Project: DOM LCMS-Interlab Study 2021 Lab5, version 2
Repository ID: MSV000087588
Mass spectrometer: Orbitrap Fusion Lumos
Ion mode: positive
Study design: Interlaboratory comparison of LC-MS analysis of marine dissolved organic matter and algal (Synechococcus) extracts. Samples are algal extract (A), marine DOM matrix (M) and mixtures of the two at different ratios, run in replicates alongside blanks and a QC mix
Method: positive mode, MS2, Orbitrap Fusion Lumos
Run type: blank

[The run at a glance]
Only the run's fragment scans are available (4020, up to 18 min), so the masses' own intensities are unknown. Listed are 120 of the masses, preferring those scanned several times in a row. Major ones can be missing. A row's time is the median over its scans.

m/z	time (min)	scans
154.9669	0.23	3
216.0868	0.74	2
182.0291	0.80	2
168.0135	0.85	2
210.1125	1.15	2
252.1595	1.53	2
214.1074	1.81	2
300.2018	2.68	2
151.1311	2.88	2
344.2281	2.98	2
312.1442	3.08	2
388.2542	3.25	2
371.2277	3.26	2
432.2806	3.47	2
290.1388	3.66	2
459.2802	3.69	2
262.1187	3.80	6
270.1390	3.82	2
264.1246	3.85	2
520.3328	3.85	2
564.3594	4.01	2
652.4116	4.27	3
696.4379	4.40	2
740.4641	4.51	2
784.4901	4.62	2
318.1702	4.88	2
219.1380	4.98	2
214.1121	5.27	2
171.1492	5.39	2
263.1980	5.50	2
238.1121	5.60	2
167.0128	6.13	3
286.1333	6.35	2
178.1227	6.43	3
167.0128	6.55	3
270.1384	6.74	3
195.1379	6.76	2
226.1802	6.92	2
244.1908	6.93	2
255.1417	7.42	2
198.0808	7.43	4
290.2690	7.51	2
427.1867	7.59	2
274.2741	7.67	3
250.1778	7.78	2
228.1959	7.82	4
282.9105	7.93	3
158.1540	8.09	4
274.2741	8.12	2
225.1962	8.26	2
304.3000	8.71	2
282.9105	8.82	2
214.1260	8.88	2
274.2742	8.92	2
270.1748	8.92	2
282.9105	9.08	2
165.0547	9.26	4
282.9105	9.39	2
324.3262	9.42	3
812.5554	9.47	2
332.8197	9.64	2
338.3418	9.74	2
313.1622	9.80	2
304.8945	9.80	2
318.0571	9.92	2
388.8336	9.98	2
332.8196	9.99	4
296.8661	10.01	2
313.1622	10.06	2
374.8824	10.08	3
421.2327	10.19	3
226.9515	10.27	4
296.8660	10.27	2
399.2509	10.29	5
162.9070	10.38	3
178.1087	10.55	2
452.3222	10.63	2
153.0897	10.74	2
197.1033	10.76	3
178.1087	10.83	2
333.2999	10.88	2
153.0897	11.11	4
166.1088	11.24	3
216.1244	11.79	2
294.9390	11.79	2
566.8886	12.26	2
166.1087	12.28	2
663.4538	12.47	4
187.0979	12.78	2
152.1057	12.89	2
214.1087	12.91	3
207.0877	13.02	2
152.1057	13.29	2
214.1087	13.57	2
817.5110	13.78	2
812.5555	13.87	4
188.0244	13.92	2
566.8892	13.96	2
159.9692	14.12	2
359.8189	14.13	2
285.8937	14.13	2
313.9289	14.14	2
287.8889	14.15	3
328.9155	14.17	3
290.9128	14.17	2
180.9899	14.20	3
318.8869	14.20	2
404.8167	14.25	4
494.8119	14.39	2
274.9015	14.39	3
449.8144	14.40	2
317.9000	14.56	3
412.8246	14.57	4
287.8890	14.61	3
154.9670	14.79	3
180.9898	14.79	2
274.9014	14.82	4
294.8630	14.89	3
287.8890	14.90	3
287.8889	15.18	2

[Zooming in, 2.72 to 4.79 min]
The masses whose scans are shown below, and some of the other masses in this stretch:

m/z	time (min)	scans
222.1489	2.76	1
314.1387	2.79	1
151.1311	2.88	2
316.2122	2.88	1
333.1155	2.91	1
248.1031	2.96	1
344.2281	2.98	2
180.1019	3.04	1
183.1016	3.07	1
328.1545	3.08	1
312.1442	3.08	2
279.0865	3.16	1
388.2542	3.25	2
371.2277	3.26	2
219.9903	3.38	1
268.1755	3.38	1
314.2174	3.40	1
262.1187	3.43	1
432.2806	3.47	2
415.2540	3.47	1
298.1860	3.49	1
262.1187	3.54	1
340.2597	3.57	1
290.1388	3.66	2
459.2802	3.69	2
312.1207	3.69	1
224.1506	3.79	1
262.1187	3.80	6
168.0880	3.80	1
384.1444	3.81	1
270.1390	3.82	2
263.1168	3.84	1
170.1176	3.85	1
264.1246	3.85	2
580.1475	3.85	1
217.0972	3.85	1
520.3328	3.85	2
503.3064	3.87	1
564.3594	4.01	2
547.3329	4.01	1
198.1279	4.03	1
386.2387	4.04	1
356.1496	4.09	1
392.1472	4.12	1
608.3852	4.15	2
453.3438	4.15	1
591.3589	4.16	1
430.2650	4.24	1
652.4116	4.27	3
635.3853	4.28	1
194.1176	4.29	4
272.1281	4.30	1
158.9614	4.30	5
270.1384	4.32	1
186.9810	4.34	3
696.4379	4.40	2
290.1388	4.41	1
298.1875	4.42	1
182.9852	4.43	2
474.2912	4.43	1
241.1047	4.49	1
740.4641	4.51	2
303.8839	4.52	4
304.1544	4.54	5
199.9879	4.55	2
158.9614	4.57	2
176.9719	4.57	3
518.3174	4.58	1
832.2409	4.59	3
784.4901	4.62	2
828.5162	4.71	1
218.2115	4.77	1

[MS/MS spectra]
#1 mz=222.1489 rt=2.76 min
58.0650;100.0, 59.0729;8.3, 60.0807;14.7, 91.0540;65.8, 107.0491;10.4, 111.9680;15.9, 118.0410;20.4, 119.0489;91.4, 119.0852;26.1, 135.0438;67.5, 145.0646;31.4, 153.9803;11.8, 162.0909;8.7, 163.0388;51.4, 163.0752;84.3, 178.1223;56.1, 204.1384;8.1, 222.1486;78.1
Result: Ion formula C13H20NO2+; adduct and structure open. Confidence 1.00.
Fragment ions:
- m/z 58.0650 C3H8N+
- m/z 60.0807 C3H10N+
- m/z 91.0540 C7H7+
- m/z 107.0491 C7H7O+
- m/z 118.0410 C8H6O+•
- m/z 119.0489 C8H7O+
- m/z 119.0852 C9H11+
- m/z 135.0438 C8H7O2+ (C5H13N lost)
- m/z 145.0646 C10H9O+
- m/z 162.0909 C10H12NO+ (C3H8O lost)
- m/z 163.0752 C10H11O2+ (C3H9N lost)
- m/z 178.1223 C11H16NO+ (C2H4O lost)
- m/z 204.1384 C13H18NO+ (H2O lost)
- m/z 222.1486 C13H20NO2+ (precursor)

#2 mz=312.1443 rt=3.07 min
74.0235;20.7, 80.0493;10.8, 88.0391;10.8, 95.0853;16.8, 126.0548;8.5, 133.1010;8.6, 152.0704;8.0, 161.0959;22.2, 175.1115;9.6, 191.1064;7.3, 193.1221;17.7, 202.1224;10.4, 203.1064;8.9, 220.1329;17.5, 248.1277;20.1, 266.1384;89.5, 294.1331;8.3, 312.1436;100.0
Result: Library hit: 3-Pyrrolidineacetic acid, 2-carboxy-4-[(1Z,3E,5R)-5-carboxy-1-methyl-1,3-hexadien-1-yl]-, (2S,3S,4S)-; C15H21NO6; [M+H]+; CC(=CC=CC(C)C(=O)O)C1CNC(C(=O)O)C1CC(=O)O. Belongs to Carboxylic acids and derivatives.
Fragment ions:
- m/z 80.0493 C5H6N+
- m/z 88.0391 C3H6NO2+
- m/z 95.0853 C7H11+
- m/z 126.0548 C6H8NO2+
- m/z 133.1010 C10H13+
- m/z 152.0704 C8H10NO2+
- m/z 161.0959 C11H13O+
- m/z 175.1115 C12H15O+
- m/z 191.1064 C12H15O2+
- m/z 193.1221 C12H17O2+
- m/z 202.1224 C13H16NO+
- m/z 203.1064 C13H15O2+
- m/z 220.1329 C13H18NO2+ (C2H4O4 lost)
- m/z 248.1277 C14H18NO3+ (CH2O2 + H2O lost)
- m/z 266.1384 C14H20NO4+ (CH2O2 lost)
- m/z 294.1331 C15H20NO5+ (H2O lost)
- m/z 312.1436 C15H22NO6+ (precursor)

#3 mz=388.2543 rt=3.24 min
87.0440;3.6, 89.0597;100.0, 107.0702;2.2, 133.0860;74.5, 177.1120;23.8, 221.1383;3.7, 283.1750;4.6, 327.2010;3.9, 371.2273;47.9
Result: [M+NH4]+ of C16H34O9: Octaethylene glycol, OCCOCCOCCOCCOCCOCCOCCOCCO. Confidence 0.92. Class: Organooxygen compounds.
Chance of each structure for C16H34O9 [M+NH4]+:
- Octaethylene glycol, OCCOCCOCCOCCOCCOCCOCCOCCO, p=92%
- something else, p=8%
Fragment ions:
- m/z 89.0597 C4H9O2+
- m/z 133.0860 C6H13O3+
- m/z 177.1120 C8H17O4+
- m/z 283.1750 C12H27O7+
- m/z 371.2273 C16H35O9+ (NH3 lost)

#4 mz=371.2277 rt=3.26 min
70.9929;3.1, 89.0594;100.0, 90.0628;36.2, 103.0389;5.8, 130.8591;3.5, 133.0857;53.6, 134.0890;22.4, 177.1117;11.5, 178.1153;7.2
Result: Comes out with scan 3, and the two masses fit one molecule, C16H34O9, as [M+NH4]+ there and [M+H]+ here. [M+H]+ of C16H34O9: Octaethylene glycol, OCCOCCOCCOCCOCCOCCOCCOCCO. Confidence 0.90. Class: Organooxygen compounds.
Chance of each structure for C16H34O9 [M+H]+:
- Octaethylene glycol, OCCOCCOCCOCCOCCOCCOCCOCCO, p=90%
- something else, p=10%
Fragment ions:
- m/z 89.0594 C4H9O2+
- m/z 103.0389 C4H7O3+
- m/z 133.0857 C6H13O3+
- m/z 177.1117 C8H17O4+

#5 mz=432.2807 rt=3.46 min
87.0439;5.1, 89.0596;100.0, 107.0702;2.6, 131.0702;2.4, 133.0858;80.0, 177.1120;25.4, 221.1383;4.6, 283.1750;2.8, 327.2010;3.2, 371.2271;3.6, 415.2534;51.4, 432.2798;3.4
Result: Likely Nonaethylene glycol, OCCOCCOCCOCCOCCOCCOCCOCCOCCO (C18H38O10, [M+NH4]+). Confidence 0.88. Class: Organooxygen compounds.
Chance of each structure for C18H38O10 [M+NH4]+:
- Nonaethylene glycol, OCCOCCOCCOCCOCCOCCOCCOCCOCCO, p=88%
- something else, p=12%
Fragment ions:
- m/z 87.0439 C4H7O2+
- m/z 89.0596 C4H9O2+
- m/z 133.0858 C6H13O3+
- m/z 177.1120 C8H17O4+
- m/z 221.1383 C10H21O5+
- m/z 415.2534 C18H39O10+ (NH3 lost)
- m/z 432.2798 C18H42NO10+ (precursor)

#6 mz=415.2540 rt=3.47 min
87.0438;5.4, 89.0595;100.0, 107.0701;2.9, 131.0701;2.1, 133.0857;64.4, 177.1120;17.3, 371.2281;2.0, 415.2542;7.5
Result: Appears at about the same time as scan 5, and together they fit one molecule, C18H38O10, as [M+NH4]+ there and [M+H]+ here. C18H38O10, [M+H]+: Nonaethylene glycol or an isomer (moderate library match). C(COCCOCCOCCOCCOCCO)OCCOCCOCCO. Belongs to Organic oxygen compounds / Organooxygen compounds.
Fragment ions:
- m/z 87.0438 C4H7O2+
- m/z 89.0595 C4H9O2+
- m/z 107.0701 C4H11O3+
- m/z 131.0701 C6H11O3+
- m/z 133.0857 C6H13O3+
- m/z 177.1120 C8H17O4+
- m/z 415.2542 C18H39O10+ (precursor)

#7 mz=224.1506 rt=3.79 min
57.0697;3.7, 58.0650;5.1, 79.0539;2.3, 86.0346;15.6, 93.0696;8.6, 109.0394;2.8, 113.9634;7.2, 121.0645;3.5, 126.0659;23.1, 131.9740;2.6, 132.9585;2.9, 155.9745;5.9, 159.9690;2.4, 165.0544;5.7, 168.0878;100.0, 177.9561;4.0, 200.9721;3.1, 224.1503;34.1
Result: Ion C10H18N5O+, likely [M+H]+ of C10H17N5O; structure open. Confidence 0.96. Class: Triazines.
Chance of each structure for C10H17N5O [M+H]+:
- CC(C)(C)Nc1nc(NC2CC2)nc(=O)[nH]1, p=49%
- C=CCOc1nc(N)nc(NC(C)(C)C)n1 (in silico), p=4%
- something else, p=47%
Fragment ions:
- m/z 58.0650 C3H8N+
- m/z 93.0696 C7H9+
- m/z 126.0659 C5H8N3O+ (C5H10N2 lost)
- m/z 168.0878 C6H10N5O+ (C4H8 lost)
- m/z 224.1503 C10H18N5O+ (precursor)

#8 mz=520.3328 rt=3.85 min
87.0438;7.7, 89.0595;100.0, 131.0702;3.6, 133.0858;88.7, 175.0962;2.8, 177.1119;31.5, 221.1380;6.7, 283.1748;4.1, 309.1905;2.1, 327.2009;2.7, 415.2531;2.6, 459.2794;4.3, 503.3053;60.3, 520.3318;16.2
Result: Tentative: undecaethylene glycol (C22H46O12, [M+NH4]+), OCCOCCOCCOCCOCCOCCOCCOCCOCCOCCOCCO, or a close isomer. (Organooxygen compounds).
Fragment ions:
- m/z 87.0438 C4H7O2+
- m/z 89.0595 C4H9O2+
- m/z 131.0702 C6H11O3+
- m/z 133.0858 C6H13O3+
- m/z 175.0962 C8H15O4+
- m/z 177.1119 C8H17O4+
- m/z 221.1380 C10H21O5+
- m/z 503.3053 C22H47O12+ (NH3 lost)
- m/z 520.3318 C22H50NO12+ (precursor)

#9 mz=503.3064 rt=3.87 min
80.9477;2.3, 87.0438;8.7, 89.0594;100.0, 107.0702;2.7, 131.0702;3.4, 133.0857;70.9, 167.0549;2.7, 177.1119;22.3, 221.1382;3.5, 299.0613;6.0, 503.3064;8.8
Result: Comes out with scan 8, and together they fit one molecule, C22H46O12, as [M+NH4]+ there and [M+H]+ here. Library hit: undecaethylene glycol; C22H46O12; [M+H]+; OCCOCCOCCOCCOCCOCCOCCOCCOCCOCCOCCO. Class: Organic oxygen compounds / Organooxygen compounds.
Fragment ions:
- m/z 87.0438 C4H7O2+
- m/z 89.0594 C4H9O2+
- m/z 107.0702 C4H11O3+
- m/z 131.0702 C6H11O3+
- m/z 133.0857 C6H13O3+
- m/z 177.1119 C8H17O4+
- m/z 221.1382 C10H21O5+
- m/z 503.3064 C22H47O12+ (precursor)

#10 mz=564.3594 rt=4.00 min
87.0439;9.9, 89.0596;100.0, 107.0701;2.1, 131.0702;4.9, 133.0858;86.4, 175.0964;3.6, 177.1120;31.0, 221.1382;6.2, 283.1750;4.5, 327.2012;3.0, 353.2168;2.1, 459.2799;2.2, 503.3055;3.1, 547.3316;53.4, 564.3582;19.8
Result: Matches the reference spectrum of dodecaethylene glycol. Formula C24H50O13, ion [M+NH4]+, structure OCCOCCOCCOCCOCCOCCOCCOCCOCCOCCOCCOCCO. (Organic oxygen compounds / Organooxygen compounds).
Fragment ions:
- m/z 87.0439 C4H7O2+
- m/z 89.0596 C4H9O2+
- m/z 131.0702 C6H11O3+
- m/z 133.0858 C6H13O3+
- m/z 175.0964 C8H15O4+
- m/z 177.1120 C8H17O4+
- m/z 221.1382 C10H21O5+
- m/z 503.3055 C22H47O12+ (C2H7NO lost)
- m/z 547.3316 C24H51O13+ (NH3 lost)
- m/z 564.3582 C24H54NO13+ (precursor)

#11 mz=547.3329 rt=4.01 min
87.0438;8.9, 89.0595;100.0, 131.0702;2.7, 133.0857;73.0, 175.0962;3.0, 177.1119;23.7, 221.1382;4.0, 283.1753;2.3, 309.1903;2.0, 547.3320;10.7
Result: Appears at about the same time as scan 10, and together they fit one molecule, C24H50O13, as [M+NH4]+ there and [M+H]+ here. Likely dodecaethylene glycol, OCCOCCOCCOCCOCCOCCOCCOCCOCCOCCOCCOCCO (C24H50O13, [M+H]+). Confidence 0.83. Class: Organooxygen compounds.
Chance of each structure for C24H50O13 [M+H]+:
- dodecaethylene glycol, OCCOCCOCCOCCOCCOCCOCCOCCOCCOCCOCCOCCO, p=83%
- something else, p=17%
Fragment ions:
- m/z 87.0438 C4H7O2+
- m/z 89.0595 C4H9O2+
- m/z 133.0857 C6H13O3+
- m/z 177.1119 C8H17O4+
- m/z 221.1382 C10H21O5+
- m/z 547.3320 C24H51O13+ (precursor)

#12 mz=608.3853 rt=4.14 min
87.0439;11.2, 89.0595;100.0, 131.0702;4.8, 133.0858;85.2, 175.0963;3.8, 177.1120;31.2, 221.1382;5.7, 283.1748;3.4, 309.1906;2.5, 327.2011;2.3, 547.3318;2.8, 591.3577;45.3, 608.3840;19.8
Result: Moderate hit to HO-PEG13-OH, OCCOCCOCCOCCOCCOCCOCCOCCOCCOCCOCCOCCOCCO; C26H54O14 as [M+NH4]+. The formula is firmer than the structure.
Fragment ions:
- m/z 87.0439 C4H7O2+
- m/z 89.0595 C4H9O2+
- m/z 133.0858 C6H13O3+
- m/z 177.1120 C8H17O4+
- m/z 221.1382 C10H21O5+
- m/z 309.1906 C14H29O7+
- m/z 608.3840 C26H58NO14+ (precursor)

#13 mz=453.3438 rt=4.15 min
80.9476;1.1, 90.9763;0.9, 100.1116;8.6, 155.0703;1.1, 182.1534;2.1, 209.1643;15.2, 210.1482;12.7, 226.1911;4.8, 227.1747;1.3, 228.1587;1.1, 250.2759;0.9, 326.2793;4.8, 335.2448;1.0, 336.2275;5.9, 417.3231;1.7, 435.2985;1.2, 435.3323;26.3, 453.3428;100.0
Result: Ion formula C24H45N4O4+; adduct and structure open. Confidence 1.00. Class: Lactams.
Fragment ions:
- m/z 100.1116 C6H14N+
- m/z 155.0703 C8H11O3+
- m/z 182.1534 C11H20NO+
- m/z 209.1643 C12H21N2O+
- m/z 210.1482 C12H20NO2+
- m/z 226.1911 C12H24N3O+
- m/z 227.1747 C12H23N2O2+
- m/z 228.1587 C12H22NO3+
- m/z 326.2793 C18H36N3O2+
- m/z 336.2275 C18H30N3O3+
- m/z 435.3323 C24H43N4O3+ (H2O lost)
- m/z 453.3428 C24H45N4O4+ (precursor)

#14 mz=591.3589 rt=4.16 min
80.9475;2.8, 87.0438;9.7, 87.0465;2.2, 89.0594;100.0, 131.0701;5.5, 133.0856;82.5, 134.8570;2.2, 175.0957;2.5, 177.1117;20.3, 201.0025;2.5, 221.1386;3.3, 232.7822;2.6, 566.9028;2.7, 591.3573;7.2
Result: Appears at about the same time as scan 12, and the two masses fit one molecule, C26H54O14, as [M+NH4]+ there and [M+H]+ here. Putatively HO-PEG13-OH (C26H54O14, [M+H]+): OCCOCCOCCOCCOCCOCCOCCOCCOCCOCCOCCOCCOCCO.
Fragment ions:
- m/z 87.0438 C4H7O2+
- m/z 89.0594 C4H9O2+
- m/z 131.0701 C6H11O3+
- m/z 133.0856 C6H13O3+
- m/z 175.0957 C8H15O4+
- m/z 177.1117 C8H17O4+
- m/z 221.1386 C10H21O5+
- m/z 591.3573 C26H55O14+ (precursor)

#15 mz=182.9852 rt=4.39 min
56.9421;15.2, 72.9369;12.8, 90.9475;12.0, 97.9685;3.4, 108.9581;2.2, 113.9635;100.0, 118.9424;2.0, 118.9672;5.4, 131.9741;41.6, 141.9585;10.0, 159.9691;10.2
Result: Reads as inorganic or metal-containing ion. Confidence 0.80.

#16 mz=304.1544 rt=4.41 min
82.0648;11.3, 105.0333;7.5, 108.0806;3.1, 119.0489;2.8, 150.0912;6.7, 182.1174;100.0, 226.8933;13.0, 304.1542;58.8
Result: Neutral formula C17H21NO4 ([M+H]+); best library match Cocaine, SMILES COC(=O)C1C(OC(=O)c2ccccc2)CC2CCC1N2C. No standard was run, so an isomer is possible. Class: Benzene and substituted derivatives.
Fragment ions:
- m/z 82.0648 C5H8N+
- m/z 105.0333 C7H5O+ benzoyl
- m/z 108.0806 C7H10N+
- m/z 119.0489 C8H7O+
- m/z 150.0912 C9H12NO+
- m/z 182.1174 C10H16NO2+
- m/z 304.1542 C17H22NO4+ (precursor)

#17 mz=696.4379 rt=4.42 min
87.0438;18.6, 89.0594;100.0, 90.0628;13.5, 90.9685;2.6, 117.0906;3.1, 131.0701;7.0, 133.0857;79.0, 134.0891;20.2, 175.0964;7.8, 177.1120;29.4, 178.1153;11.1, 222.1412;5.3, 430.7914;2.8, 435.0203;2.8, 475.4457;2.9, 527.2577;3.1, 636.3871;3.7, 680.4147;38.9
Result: Likely HO-PEG15-OH, OCCOCCOCCOCCOCCOCCOCCOCCOCCOCCOCCOCCOCCOCCOCCO (C30H62O16, [M+NH4]+). Confidence 0.85. Class: Organooxygen compounds.
Chance of each structure for C30H62O16 [M+NH4]+:
- HO-PEG15-OH, OCCOCCOCCOCCOCCOCCOCCOCCOCCOCCOCCOCCOCCOCCOCCO, p=85%
- something else, p=15%
Fragment ions:
- m/z 87.0438 C4H7O2+
- m/z 89.0594 C4H9O2+
- m/z 131.0701 C6H11O3+
- m/z 133.0857 C6H13O3+
- m/z 175.0964 C8H15O4+
- m/z 177.1120 C8H17O4+

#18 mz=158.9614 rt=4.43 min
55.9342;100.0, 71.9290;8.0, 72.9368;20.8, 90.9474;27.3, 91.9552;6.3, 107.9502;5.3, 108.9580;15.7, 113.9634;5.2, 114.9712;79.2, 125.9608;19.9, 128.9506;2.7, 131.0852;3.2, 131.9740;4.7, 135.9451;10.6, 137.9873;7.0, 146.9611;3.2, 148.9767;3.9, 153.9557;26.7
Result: Reads as salt cluster ion. Confidence 0.80.

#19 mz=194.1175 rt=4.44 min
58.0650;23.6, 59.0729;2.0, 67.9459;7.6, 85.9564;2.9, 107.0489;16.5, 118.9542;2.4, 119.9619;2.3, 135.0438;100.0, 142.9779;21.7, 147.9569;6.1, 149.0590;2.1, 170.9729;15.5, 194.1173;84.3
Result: Ion C11H16NO2+, likely [M]+ of C11H16NO2; structure open. Confidence 0.84.
Chance of each structure for C11H16NO2 [M]+:
- (4-carboxyphenyl)methyl-trimethylazanium, C[N+](C)(C)Cc1ccc(C(=O)O)cc1, p=55%
- (3-carboxyphenyl)methyl-trimethylazanium, C[N+](C)(C)Cc1cccc(C(=O)O)c1, p=6%
- something else, p=39%
Fragment ions:
- m/z 58.0650 C3H8N+
- m/z 107.0489 C7H7O+ (C4H9NO lost)
- m/z 135.0438 C8H7O2+ (C3H9N lost)
- m/z 194.1173 C11H16NO2+ (precursor)

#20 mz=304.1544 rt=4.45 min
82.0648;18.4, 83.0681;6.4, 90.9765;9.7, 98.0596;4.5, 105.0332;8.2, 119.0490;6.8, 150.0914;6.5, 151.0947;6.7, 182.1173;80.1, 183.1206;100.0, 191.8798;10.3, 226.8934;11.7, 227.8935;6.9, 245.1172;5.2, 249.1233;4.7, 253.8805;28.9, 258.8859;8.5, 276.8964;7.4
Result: [M+H]+ of C17H21NO4; best candidate, uncertain: Cocaine, COC(=O)C1C(OC(=O)c2ccccc2)CC2CCC1N2C. Much of the strong signal is not assigned to this ion.

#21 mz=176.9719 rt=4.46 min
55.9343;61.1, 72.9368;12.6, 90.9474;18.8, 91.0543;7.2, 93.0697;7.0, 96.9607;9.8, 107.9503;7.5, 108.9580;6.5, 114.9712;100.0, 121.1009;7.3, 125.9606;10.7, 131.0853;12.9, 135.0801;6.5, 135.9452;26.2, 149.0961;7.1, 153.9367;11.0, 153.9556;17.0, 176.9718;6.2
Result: Reads as inorganic or metal-containing ion. Confidence 0.80.

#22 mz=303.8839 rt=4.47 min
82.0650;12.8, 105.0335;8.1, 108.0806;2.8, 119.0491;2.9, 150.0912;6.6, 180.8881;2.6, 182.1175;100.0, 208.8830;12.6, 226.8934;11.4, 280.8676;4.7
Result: Reads as inorganic or metal-containing ion. This scan alone may not settle the call. Confidence 0.78.

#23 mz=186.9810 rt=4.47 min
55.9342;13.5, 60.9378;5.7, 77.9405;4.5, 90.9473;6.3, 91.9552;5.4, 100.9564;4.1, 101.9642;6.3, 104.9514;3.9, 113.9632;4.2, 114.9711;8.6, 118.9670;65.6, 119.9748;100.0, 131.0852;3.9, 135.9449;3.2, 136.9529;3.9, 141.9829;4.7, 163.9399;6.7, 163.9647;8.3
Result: Reads as inorganic or metal-containing ion. Confidence 0.80.

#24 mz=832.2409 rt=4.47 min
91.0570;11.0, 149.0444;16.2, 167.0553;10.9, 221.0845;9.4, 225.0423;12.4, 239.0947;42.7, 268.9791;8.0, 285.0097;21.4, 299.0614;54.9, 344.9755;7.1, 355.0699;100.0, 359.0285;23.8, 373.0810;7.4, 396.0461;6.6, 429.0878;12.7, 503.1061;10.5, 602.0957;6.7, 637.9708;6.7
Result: Reads as siloxane background ion. Confidence 0.95.

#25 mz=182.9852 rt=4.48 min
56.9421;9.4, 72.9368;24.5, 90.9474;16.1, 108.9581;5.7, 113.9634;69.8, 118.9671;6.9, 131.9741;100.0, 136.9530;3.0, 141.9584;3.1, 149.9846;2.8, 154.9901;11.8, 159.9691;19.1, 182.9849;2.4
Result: Reads as inorganic or metal-containing ion. Confidence 0.80.

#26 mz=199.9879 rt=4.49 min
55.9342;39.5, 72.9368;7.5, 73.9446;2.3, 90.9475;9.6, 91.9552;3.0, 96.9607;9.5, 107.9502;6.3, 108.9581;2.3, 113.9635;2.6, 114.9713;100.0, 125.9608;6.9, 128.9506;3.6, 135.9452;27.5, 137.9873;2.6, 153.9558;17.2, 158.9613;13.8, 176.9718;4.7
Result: Reads as inorganic or metal-containing ion. Confidence 0.80.

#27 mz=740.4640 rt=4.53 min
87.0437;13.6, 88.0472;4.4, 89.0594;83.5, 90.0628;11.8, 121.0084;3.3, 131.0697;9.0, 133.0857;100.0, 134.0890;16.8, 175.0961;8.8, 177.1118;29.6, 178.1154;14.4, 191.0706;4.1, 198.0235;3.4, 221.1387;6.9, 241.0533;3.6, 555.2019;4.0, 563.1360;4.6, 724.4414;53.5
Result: Likely HO-PEG16-OH, OCCOCCOCCOCCOCCOCCOCCOCCOCCOCCOCCOCCOCCOCCOCCOCCO (C32H66O17, [M+NH4]+). Confidence 0.79. Class: Organooxygen compounds.
Chance of each structure for C32H66O17 [M+NH4]+:
- HO-PEG16-OH, OCCOCCOCCOCCOCCOCCOCCOCCOCCOCCOCCOCCOCCOCCOCCOCCO, p=79%
- something else, p=21%
Fragment ions:
- m/z 87.0437 C4H7O2+
- m/z 89.0594 C4H9O2+
- m/z 131.0697 C6H11O3+
- m/z 133.0857 C6H13O3+
- m/z 175.0961 C8H15O4+
- m/z 177.1118 C8H17O4+
- m/z 191.0706 C11H11O3+
- m/z 221.1387 C10H21O5+

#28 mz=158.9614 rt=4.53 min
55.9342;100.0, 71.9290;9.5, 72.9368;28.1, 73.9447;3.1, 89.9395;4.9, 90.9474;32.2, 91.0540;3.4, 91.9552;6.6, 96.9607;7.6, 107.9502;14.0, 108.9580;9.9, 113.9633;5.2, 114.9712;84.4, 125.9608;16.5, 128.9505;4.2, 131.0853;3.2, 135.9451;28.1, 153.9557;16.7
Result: Reads as salt cluster ion. Confidence 0.80.

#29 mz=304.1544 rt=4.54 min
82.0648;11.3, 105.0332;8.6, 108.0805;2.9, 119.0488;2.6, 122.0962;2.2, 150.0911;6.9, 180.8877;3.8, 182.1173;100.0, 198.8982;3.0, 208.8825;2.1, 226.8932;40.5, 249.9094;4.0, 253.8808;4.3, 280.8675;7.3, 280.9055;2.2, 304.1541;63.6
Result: [M+H]+ of C17H21NO4; best candidate, uncertain: Cocaine, COC(=O)C1C(OC(=O)c2ccccc2)CC2CCC1N2C. Confidence 0.61. Class: Benzene and substituted derivatives.
Chance of each structure for C17H21NO4 [M+H]+:
- Cocaine, COC(=O)C1C(OC(=O)c2ccccc2)CC2CCC1N2C, p=61%
- something else, p=39%
Fragment ions:
- m/z 82.0648 C5H8N+
- m/z 105.0332 C7H5O+
- m/z 150.0911 C9H12NO+
- m/z 182.1173 C10H16NO2+
- m/z 304.1541 C17H22NO4+ (precursor)

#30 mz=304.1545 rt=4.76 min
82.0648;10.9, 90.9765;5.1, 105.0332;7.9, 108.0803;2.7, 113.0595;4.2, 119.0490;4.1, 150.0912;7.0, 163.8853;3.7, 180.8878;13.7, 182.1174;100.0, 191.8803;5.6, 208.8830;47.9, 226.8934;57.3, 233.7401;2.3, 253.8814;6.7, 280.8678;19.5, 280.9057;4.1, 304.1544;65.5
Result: [M+H]+ of C17H21NO4; best candidate, uncertain: Cocaine, COC(=O)C1C(OC(=O)c2ccccc2)CC2CCC1N2C.

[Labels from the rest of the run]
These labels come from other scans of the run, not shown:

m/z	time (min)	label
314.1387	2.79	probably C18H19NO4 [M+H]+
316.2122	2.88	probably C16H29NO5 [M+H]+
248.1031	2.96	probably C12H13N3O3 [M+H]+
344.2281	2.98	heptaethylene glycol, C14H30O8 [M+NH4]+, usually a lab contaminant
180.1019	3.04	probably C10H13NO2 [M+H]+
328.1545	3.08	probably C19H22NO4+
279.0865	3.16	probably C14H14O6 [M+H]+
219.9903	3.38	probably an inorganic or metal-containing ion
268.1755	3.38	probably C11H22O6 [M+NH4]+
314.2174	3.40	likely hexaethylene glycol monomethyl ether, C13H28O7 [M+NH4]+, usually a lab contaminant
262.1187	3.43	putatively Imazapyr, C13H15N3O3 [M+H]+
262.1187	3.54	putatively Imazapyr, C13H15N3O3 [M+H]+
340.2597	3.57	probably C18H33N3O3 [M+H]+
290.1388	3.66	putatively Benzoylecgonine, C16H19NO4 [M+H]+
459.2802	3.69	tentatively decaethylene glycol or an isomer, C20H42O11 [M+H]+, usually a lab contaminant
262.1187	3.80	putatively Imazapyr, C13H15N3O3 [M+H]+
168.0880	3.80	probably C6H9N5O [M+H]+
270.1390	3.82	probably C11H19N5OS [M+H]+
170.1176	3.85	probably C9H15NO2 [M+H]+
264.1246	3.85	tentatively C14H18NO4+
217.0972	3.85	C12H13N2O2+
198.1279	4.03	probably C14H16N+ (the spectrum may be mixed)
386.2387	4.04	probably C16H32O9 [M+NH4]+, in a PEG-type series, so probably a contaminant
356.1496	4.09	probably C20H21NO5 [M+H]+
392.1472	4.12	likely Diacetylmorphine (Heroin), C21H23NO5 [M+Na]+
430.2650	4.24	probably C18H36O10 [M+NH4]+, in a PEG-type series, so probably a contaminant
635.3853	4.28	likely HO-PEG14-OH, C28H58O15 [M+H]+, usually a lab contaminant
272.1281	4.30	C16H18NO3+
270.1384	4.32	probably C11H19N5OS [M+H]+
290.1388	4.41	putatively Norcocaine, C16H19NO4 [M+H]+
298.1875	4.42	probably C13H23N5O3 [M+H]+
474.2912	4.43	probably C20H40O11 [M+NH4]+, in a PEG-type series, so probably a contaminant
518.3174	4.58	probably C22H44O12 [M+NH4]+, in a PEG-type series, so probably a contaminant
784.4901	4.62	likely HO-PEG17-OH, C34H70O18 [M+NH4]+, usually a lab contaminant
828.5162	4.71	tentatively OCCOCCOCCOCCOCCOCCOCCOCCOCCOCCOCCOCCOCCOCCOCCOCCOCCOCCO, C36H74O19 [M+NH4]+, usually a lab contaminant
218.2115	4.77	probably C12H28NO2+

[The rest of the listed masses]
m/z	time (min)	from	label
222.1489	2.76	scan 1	C13H20NO2+
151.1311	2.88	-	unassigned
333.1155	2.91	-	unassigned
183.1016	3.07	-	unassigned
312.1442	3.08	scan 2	putatively 3-Pyrrolidineacetic acid, 2-carboxy-4-[(1Z,3E,5R)-5-carboxy-1-methyl-1,3-hexadien-1-yl]-, (2S,3S,4S)-, C15H21NO6 [M+H]+
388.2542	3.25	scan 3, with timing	probably [M+NH4]+ of the molecule that gives 371.2277 (Octaethylene glycol), usually a lab contaminant
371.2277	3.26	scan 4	Octaethylene glycol, C16H34O9 [M+H]+, usually a lab contaminant
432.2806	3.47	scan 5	likely Nonaethylene glycol, C18H38O10 [M+NH4]+, usually a lab contaminant
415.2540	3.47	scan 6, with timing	probably [M+H]+ of the molecule that gives 432.2806 (likely Nonaethylene glycol), usually a lab contaminant
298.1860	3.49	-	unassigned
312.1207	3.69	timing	probably [M+Na]+ of the molecule that gives 290.1388 (putatively Benzoylecgonine)
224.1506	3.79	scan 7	probably C10H17N5O [M+H]+
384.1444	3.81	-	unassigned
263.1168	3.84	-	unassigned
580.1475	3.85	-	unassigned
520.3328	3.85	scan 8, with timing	probably [M+NH4]+ of the molecule that gives 503.3064 (putatively undecaethylene glycol), usually a lab contaminant
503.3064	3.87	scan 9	putatively undecaethylene glycol, C22H46O12 [M+H]+, usually a lab contaminant
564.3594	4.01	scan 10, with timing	probably [M+NH4]+ of the molecule that gives 547.3329 (likely dodecaethylene glycol), usually a lab contaminant
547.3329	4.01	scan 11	likely dodecaethylene glycol, C24H50O13 [M+H]+, usually a lab contaminant
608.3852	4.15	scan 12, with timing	probably [M+NH4]+ of the molecule that gives 591.3589 (putatively HO-PEG13-OH), usually a lab contaminant
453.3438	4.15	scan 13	C24H45N4O4+
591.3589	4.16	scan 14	putatively HO-PEG13-OH, C26H54O14 [M+H]+, usually a lab contaminant
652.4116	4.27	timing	probably [M+NH4]+ of the molecule that gives 635.3853 (likely HO-PEG14-OH), usually a lab contaminant
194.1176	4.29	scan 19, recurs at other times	probably C11H16NO2 [M]+ (perhaps background, or a peak's tail)
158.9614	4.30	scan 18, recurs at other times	probably a salt cluster ion (perhaps background, or a peak's tail)
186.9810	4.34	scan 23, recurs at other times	probably an inorganic or metal-containing ion (perhaps background, or a peak's tail)
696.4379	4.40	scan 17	likely HO-PEG15-OH, C30H62O16 [M+NH4]+, usually a lab contaminant
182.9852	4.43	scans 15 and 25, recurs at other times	probably an inorganic or metal-containing ion (perhaps background, or a peak's tail)
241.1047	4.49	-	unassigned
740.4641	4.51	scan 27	likely HO-PEG16-OH, C32H66O17 [M+NH4]+, usually a lab contaminant
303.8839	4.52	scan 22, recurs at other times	probably an inorganic or metal-containing ion (perhaps background, or a peak's tail)
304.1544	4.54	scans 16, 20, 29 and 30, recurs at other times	putatively Cocaine, C17H21NO4 [M+H]+ (perhaps background, or a peak's tail)
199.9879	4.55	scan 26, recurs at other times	probably an inorganic or metal-containing ion (perhaps background, or a peak's tail)
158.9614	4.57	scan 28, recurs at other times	probably a salt cluster ion (perhaps background, or a peak's tail)
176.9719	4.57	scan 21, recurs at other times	probably an inorganic or metal-containing ion (perhaps background, or a peak's tail)
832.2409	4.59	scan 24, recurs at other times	probably a siloxane background ion (perhaps background, or a peak's tail)

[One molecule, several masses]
- At 3.26 min, 2 masses probably come from one molecule, Octaethylene glycol (C16H34O9), usually a lab contaminant: 371.2277 [M+H]+ and 388.2542 [M+NH4]+.
- At 3.47 min, 2 masses probably come from one molecule, likely Nonaethylene glycol (C18H38O10), usually a lab contaminant: 432.2806 [M+NH4]+ and 415.2540 [M+H]+.
- At 3.66 min, 2 masses probably come from one molecule, putatively Benzoylecgonine (C16H19NO4): 290.1388 [M+H]+ and 312.1207 [M+Na]+.
- At 3.87 min, 2 masses probably come from one molecule, putatively undecaethylene glycol (C22H46O12), usually a lab contaminant: 503.3064 [M+H]+ and 520.3328 [M+NH4]+.
- At 4.01 min, 2 masses probably come from one molecule, likely dodecaethylene glycol (C24H50O13), usually a lab contaminant: 547.3329 [M+H]+ and 564.3594 [M+NH4]+.
- At 4.16 min, 2 masses probably come from one molecule, putatively HO-PEG13-OH (C26H54O14), usually a lab contaminant: 591.3589 [M+H]+ and 608.3852 [M+NH4]+.
- At 4.28 min, 2 masses probably come from one molecule, likely HO-PEG14-OH (C28H58O15), usually a lab contaminant: 635.3853 [M+H]+ and 652.4116 [M+NH4]+.